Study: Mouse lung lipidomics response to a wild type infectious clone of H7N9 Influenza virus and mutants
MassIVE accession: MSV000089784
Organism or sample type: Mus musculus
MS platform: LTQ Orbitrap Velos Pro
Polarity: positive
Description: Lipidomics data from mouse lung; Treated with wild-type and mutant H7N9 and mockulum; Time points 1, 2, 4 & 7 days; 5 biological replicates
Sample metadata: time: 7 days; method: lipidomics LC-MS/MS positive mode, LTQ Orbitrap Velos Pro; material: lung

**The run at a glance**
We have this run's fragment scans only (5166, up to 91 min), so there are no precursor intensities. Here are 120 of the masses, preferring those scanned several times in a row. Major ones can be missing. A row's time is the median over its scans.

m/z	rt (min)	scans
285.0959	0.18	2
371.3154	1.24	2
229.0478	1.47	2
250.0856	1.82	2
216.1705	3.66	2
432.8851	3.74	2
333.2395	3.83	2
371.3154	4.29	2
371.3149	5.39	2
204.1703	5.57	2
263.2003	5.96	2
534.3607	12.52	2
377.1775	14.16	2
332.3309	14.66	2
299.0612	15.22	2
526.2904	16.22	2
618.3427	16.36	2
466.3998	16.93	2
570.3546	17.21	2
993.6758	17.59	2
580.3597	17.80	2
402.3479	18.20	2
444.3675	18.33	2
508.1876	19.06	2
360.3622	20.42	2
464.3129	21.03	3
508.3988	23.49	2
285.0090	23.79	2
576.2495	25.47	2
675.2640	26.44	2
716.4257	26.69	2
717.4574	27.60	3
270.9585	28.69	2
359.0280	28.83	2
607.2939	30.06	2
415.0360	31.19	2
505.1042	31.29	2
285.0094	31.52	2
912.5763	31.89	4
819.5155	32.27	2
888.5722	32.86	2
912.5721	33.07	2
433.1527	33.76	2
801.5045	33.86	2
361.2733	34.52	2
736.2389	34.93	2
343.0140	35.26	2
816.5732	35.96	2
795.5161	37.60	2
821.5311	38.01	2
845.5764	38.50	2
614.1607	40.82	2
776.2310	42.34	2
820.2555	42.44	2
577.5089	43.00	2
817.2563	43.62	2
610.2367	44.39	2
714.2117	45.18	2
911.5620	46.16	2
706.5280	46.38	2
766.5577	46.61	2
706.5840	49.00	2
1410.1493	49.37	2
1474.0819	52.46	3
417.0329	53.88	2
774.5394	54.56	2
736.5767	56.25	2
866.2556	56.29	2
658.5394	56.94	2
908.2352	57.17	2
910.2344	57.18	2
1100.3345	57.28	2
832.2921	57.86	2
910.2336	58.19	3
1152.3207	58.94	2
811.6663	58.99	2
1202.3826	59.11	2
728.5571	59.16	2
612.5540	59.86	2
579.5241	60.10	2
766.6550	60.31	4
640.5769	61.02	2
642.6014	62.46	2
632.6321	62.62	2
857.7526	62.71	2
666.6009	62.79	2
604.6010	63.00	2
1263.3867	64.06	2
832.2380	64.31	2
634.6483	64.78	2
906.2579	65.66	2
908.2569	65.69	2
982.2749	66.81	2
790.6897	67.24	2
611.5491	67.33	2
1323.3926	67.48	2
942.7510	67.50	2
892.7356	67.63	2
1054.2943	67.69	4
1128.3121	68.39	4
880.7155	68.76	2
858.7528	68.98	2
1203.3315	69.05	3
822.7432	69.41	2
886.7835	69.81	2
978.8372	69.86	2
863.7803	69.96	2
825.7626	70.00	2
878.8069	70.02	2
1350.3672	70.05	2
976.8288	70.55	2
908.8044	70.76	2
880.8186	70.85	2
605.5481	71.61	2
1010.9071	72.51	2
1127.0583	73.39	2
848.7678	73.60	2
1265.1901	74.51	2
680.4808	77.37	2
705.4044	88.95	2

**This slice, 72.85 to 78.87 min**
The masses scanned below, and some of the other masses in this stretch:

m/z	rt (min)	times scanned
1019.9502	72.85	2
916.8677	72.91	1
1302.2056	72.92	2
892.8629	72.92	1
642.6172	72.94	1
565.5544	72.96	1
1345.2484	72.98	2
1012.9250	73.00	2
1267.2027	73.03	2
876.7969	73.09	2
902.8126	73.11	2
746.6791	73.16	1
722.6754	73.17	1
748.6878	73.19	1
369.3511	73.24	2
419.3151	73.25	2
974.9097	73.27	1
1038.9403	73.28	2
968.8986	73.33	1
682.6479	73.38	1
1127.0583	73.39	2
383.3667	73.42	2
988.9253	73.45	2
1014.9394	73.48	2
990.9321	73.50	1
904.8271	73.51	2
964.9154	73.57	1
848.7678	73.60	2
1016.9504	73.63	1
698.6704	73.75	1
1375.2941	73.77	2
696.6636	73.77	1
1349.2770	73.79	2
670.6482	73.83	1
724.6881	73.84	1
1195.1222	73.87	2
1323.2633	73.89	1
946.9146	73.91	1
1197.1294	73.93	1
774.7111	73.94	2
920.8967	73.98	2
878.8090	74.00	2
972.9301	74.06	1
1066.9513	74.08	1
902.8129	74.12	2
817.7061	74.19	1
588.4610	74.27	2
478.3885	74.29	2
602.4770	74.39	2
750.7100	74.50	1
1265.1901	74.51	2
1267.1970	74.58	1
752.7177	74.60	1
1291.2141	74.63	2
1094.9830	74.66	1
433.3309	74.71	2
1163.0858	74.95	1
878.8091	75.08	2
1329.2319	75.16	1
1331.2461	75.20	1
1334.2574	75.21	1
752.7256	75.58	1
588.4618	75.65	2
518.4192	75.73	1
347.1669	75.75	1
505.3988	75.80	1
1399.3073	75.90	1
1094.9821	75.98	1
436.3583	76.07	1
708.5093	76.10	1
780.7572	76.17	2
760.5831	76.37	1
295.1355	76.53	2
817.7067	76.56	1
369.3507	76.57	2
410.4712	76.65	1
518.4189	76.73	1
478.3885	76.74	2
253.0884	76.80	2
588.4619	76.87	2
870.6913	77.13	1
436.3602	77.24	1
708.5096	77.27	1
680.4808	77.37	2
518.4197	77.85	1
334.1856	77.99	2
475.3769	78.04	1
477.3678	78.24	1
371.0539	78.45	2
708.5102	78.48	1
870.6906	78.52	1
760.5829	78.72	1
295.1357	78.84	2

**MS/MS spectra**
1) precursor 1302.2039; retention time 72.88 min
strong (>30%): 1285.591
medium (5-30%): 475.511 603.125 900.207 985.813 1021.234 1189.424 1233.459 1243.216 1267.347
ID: Ion formula probably C90H157O4+. This ion alone may not settle the call.

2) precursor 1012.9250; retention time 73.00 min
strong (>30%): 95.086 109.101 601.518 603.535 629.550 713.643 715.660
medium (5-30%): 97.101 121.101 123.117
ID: [M+NH4]+ of TG 62:4, C65H118O6 (rule-based lipid annotation).

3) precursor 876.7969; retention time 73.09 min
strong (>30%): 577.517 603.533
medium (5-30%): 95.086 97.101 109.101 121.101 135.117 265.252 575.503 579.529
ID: [M+NH4]+ of TG 52:2, C55H102O6 (rule-based lipid annotation).

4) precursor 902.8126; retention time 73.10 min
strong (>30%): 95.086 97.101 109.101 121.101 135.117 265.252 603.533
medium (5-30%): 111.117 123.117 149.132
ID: triacylglycerol; TG 54:3; C57H104O6; [M+NH4]+.

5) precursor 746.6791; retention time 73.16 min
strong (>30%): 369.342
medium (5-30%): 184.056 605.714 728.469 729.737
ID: Ion formula probably C51H88NO2+. A better scan would help confirm this.

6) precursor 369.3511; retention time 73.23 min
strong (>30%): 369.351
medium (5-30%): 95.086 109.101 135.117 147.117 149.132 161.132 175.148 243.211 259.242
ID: The ion is C27H45+. Estimated probability 1.00.

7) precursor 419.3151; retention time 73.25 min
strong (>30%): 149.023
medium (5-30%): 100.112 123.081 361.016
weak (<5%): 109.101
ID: Ion C26H43O4+, likely [M+H]+ of C26H42O4; structure open. Estimated probability 0.95.

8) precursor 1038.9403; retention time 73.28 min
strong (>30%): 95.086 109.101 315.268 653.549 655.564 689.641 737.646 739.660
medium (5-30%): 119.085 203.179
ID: Ion C67H124NO6+, likely [M+NH4]+ of C67H120O6; structure open. Estimated probability 0.98.

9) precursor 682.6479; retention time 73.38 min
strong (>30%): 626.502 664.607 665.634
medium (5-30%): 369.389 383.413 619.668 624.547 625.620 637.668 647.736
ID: Reads as inorganic or metal-containing ion. Estimated probability 0.65.

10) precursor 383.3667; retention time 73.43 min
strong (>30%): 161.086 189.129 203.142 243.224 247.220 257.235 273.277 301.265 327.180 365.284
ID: The ion is C28H47+. A better scan would help confirm this. Some main peaks are unassigned, so the spectrum may be mixed.

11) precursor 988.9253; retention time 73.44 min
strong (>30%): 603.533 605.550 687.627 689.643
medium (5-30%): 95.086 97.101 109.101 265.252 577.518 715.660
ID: triacylglycerol; TG 60:2; C63H118O6; [M+NH4]+. Sum composition; the individual chains are not resolved.

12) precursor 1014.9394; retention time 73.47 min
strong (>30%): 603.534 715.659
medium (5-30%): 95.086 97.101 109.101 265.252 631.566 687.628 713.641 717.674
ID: [M+NH4]+ of TG 62:3, C65H120O6 (rule-based lipid annotation).

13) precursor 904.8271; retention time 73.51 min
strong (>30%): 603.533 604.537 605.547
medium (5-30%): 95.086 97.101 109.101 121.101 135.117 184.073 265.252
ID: Lipid: TG 54:2 (C57H106O6, [M+NH4]+). Sum composition; the individual chains are not resolved.

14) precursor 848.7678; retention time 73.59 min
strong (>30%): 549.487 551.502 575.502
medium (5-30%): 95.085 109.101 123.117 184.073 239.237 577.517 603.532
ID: triacylglycerol; TG 50:2; C53H98O6; [M+NH4]+.

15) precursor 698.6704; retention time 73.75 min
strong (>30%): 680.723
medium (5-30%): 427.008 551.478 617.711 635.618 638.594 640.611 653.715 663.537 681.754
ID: Ion formula probably C47H86NO2+. What was isolated is the M+2 isotope of that ion.

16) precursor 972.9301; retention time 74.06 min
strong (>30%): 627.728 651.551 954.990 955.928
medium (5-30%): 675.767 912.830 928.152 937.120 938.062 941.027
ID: Ion formula probably C63H122NO5+.

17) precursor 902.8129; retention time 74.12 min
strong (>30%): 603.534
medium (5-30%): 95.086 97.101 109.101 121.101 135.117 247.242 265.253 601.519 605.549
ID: Lipid: TG 54:3 (C57H104O6, [M+NH4]+).

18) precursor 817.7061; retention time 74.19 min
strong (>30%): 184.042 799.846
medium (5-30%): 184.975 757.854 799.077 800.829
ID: Ion formula probably C47H96N2O6P+. What was isolated is the M+2 isotope of that ion.

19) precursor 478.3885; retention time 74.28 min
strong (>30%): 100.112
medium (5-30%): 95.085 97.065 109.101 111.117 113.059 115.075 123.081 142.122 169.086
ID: Precursor ion composition C29H52NO4+; no structure assigned.

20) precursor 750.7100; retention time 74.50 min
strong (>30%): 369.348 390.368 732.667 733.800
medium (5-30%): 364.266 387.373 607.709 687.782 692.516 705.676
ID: Ion formula probably C51H92NO2+. Some main peaks are unassigned, so the spectrum may be mixed.

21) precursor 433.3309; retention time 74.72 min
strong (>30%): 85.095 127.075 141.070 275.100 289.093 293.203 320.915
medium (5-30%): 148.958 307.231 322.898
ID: By mass alone: 141.070 C11H9+, 127.075 C7H11O2+. Formula: undetermined. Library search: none.

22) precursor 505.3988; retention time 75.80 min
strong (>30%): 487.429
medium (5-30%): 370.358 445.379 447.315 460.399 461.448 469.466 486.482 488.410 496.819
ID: Neutral losses: C2H4O2 to 445.379. The ion is C30H53N2O4+. A better scan would help confirm this. Some main peaks are unassigned, so the spectrum may be mixed.

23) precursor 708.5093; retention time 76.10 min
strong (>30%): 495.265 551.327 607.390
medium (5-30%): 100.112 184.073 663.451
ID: Neutral losses: C2H7N to 663.451. By mass alone: 100.112 C6H14N+. Formula candidates: C44H71NO4P+ 0.11. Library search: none.

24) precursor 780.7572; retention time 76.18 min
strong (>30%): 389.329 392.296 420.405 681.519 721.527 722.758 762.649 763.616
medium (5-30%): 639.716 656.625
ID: Ion formula probably C53H98NO2+.

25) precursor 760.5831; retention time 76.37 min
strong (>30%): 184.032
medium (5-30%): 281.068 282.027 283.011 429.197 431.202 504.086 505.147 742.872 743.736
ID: The ion is C42H83NO8P+. Estimated probability 0.95. Class: Glycerophospholipids.

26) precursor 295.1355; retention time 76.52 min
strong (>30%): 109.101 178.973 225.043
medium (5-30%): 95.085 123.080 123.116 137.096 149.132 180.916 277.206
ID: Reads as siloxane background ion. A better scan would help confirm this. Estimated probability 0.93.

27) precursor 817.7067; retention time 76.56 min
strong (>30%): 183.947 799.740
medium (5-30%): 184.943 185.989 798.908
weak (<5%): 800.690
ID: Ion formula probably C47H96N2O6P+. What was isolated is the M+2 isotope of that ion.

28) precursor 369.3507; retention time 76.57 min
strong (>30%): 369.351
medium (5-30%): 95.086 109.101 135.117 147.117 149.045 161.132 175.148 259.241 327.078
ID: By mass alone: 161.132 C12H17+, 147.117 C11H15+, 135.117 C10H15+, 109.101 C8H13+, 95.086 C7H11+. Formula: undetermined. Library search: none.

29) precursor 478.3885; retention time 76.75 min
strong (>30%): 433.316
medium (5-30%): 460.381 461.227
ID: Ion formula probably C29H52NO4+. This ion alone may not settle the call.

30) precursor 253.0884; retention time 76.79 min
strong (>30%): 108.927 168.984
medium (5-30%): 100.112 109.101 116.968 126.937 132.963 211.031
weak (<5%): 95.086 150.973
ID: By mass alone: 109.101 C8H13+. Formula: undetermined. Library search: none.

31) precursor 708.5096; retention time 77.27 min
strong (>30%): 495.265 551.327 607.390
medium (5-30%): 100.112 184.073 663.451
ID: Neutral losses: C2H7N to 663.451. By mass alone: 100.112 C6H14N+. Formula: undetermined. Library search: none.

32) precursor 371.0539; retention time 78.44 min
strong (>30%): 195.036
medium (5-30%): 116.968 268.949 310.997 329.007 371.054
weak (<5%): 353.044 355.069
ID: Reads as metal adduct ion. A better scan would help confirm this. Estimated probability 0.76.

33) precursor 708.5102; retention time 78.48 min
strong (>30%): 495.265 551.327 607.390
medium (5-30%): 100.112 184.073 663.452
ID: Neutral losses: C2H7N to 663.452. By mass alone: 100.112 C6H14N+. Formula: undetermined. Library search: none.

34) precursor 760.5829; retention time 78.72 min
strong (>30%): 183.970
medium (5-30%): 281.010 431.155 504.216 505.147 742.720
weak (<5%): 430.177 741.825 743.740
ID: Ion formula probably C42H83NO8P+. Some main peaks are unassigned, so the spectrum may be mixed.

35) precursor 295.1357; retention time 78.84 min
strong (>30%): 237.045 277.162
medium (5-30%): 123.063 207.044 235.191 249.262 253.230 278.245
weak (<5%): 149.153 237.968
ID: Reads as siloxane background ion. A better scan would help confirm this. Estimated probability 0.93.

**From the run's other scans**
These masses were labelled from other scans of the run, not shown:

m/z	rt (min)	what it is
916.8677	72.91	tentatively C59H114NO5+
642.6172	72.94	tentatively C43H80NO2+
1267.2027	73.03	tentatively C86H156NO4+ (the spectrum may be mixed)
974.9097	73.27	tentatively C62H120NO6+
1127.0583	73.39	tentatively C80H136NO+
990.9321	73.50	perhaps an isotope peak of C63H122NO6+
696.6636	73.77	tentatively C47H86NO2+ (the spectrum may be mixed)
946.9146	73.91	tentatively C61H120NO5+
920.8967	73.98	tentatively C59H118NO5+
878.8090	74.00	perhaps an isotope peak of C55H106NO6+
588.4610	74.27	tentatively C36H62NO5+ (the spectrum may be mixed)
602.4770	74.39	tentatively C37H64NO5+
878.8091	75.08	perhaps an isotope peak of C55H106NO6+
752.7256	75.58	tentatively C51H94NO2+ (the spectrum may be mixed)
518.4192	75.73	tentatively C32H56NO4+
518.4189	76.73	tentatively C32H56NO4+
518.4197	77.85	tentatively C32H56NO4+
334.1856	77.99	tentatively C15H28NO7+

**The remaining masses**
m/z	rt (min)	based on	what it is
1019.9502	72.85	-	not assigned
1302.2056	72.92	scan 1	tentatively C90H157O4+
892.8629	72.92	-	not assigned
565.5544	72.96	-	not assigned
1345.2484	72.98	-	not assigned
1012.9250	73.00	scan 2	TG 62:4, C65H118O6 [M+NH4]+
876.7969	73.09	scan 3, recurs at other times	TG 52:2, C55H102O6 [M+NH4]+ (perhaps background, or a peak's tail)
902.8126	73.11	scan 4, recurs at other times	TG 54:3, C57H104O6 [M+NH4]+ (perhaps background, or a peak's tail)
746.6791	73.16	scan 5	tentatively C51H88NO2+
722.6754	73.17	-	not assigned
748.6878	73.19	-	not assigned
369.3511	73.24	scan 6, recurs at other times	C27H45+ (perhaps background, or a peak's tail)
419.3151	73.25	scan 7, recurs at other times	probably C26H42O4 [M+H]+ (perhaps background, or a peak's tail)
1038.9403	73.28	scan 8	probably C67H120O6 [M+NH4]+
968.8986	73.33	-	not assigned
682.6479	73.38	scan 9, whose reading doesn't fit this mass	not assigned
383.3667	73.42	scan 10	probably C28H47+ (the spectrum may be mixed)
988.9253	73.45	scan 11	TG 60:2, C63H118O6 [M+NH4]+
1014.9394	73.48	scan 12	TG 62:3, C65H120O6 [M+NH4]+
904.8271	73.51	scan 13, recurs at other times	TG 54:2, C57H106O6 [M+NH4]+ (perhaps background, or a peak's tail)
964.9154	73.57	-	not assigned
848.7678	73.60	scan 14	TG 50:2, C53H98O6 [M+NH4]+
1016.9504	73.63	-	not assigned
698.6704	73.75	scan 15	perhaps an isotope peak of C47H86NO2+
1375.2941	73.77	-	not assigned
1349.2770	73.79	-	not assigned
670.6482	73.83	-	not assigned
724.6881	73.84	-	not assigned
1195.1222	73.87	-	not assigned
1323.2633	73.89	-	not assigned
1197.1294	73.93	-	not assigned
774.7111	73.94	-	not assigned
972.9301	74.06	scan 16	tentatively C63H122NO5+
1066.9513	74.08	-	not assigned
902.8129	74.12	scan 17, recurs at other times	TG 54:3, C57H104O6 [M+NH4]+ (perhaps background, or a peak's tail)
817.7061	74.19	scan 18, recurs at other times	perhaps an isotope peak of C47H96N2O6P+ (perhaps background, or a peak's tail)
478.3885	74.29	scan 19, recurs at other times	C29H52NO4+ (perhaps background, or a peak's tail)
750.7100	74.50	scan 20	tentatively C51H92NO2+ (the spectrum may be mixed)
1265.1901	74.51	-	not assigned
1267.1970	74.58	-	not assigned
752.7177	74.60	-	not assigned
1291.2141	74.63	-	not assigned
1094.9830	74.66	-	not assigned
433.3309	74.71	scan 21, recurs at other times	not assigned (perhaps background, or a peak's tail)
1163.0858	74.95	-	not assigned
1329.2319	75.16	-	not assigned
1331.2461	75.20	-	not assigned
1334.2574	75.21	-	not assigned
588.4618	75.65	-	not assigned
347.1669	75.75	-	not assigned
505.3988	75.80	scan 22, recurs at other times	probably C30H53N2O4+ (the spectrum may be mixed) (perhaps background, or a peak's tail)
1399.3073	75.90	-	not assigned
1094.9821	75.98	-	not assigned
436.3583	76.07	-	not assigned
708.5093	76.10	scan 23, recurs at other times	not assigned (perhaps background, or a peak's tail)
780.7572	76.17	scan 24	tentatively C53H98NO2+
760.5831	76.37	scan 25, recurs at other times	C42H83NO8P+ (perhaps background, or a peak's tail)
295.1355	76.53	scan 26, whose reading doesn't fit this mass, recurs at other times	not assigned (perhaps background, or a peak's tail)
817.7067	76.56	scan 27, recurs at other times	perhaps an isotope peak of C47H96N2O6P+ (perhaps background, or a peak's tail)
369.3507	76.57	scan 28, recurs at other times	not assigned (perhaps background, or a peak's tail)
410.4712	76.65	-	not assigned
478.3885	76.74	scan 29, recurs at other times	tentatively C29H52NO4+ (perhaps background, or a peak's tail)
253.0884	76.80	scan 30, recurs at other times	not assigned (perhaps background, or a peak's tail)
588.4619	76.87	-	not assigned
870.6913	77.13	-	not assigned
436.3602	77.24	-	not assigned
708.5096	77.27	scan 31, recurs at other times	not assigned (perhaps background, or a peak's tail)
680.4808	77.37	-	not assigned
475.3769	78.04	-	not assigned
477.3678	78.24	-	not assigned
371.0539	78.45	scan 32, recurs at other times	probably a metal adduct ion (perhaps background, or a peak's tail)
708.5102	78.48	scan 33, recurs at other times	not assigned (perhaps background, or a peak's tail)
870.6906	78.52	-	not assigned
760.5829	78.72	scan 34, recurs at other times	tentatively C42H83NO8P+ (the spectrum may be mixed) (perhaps background, or a peak's tail)
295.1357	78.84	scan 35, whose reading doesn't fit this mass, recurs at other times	not assigned (perhaps background, or a peak's tail)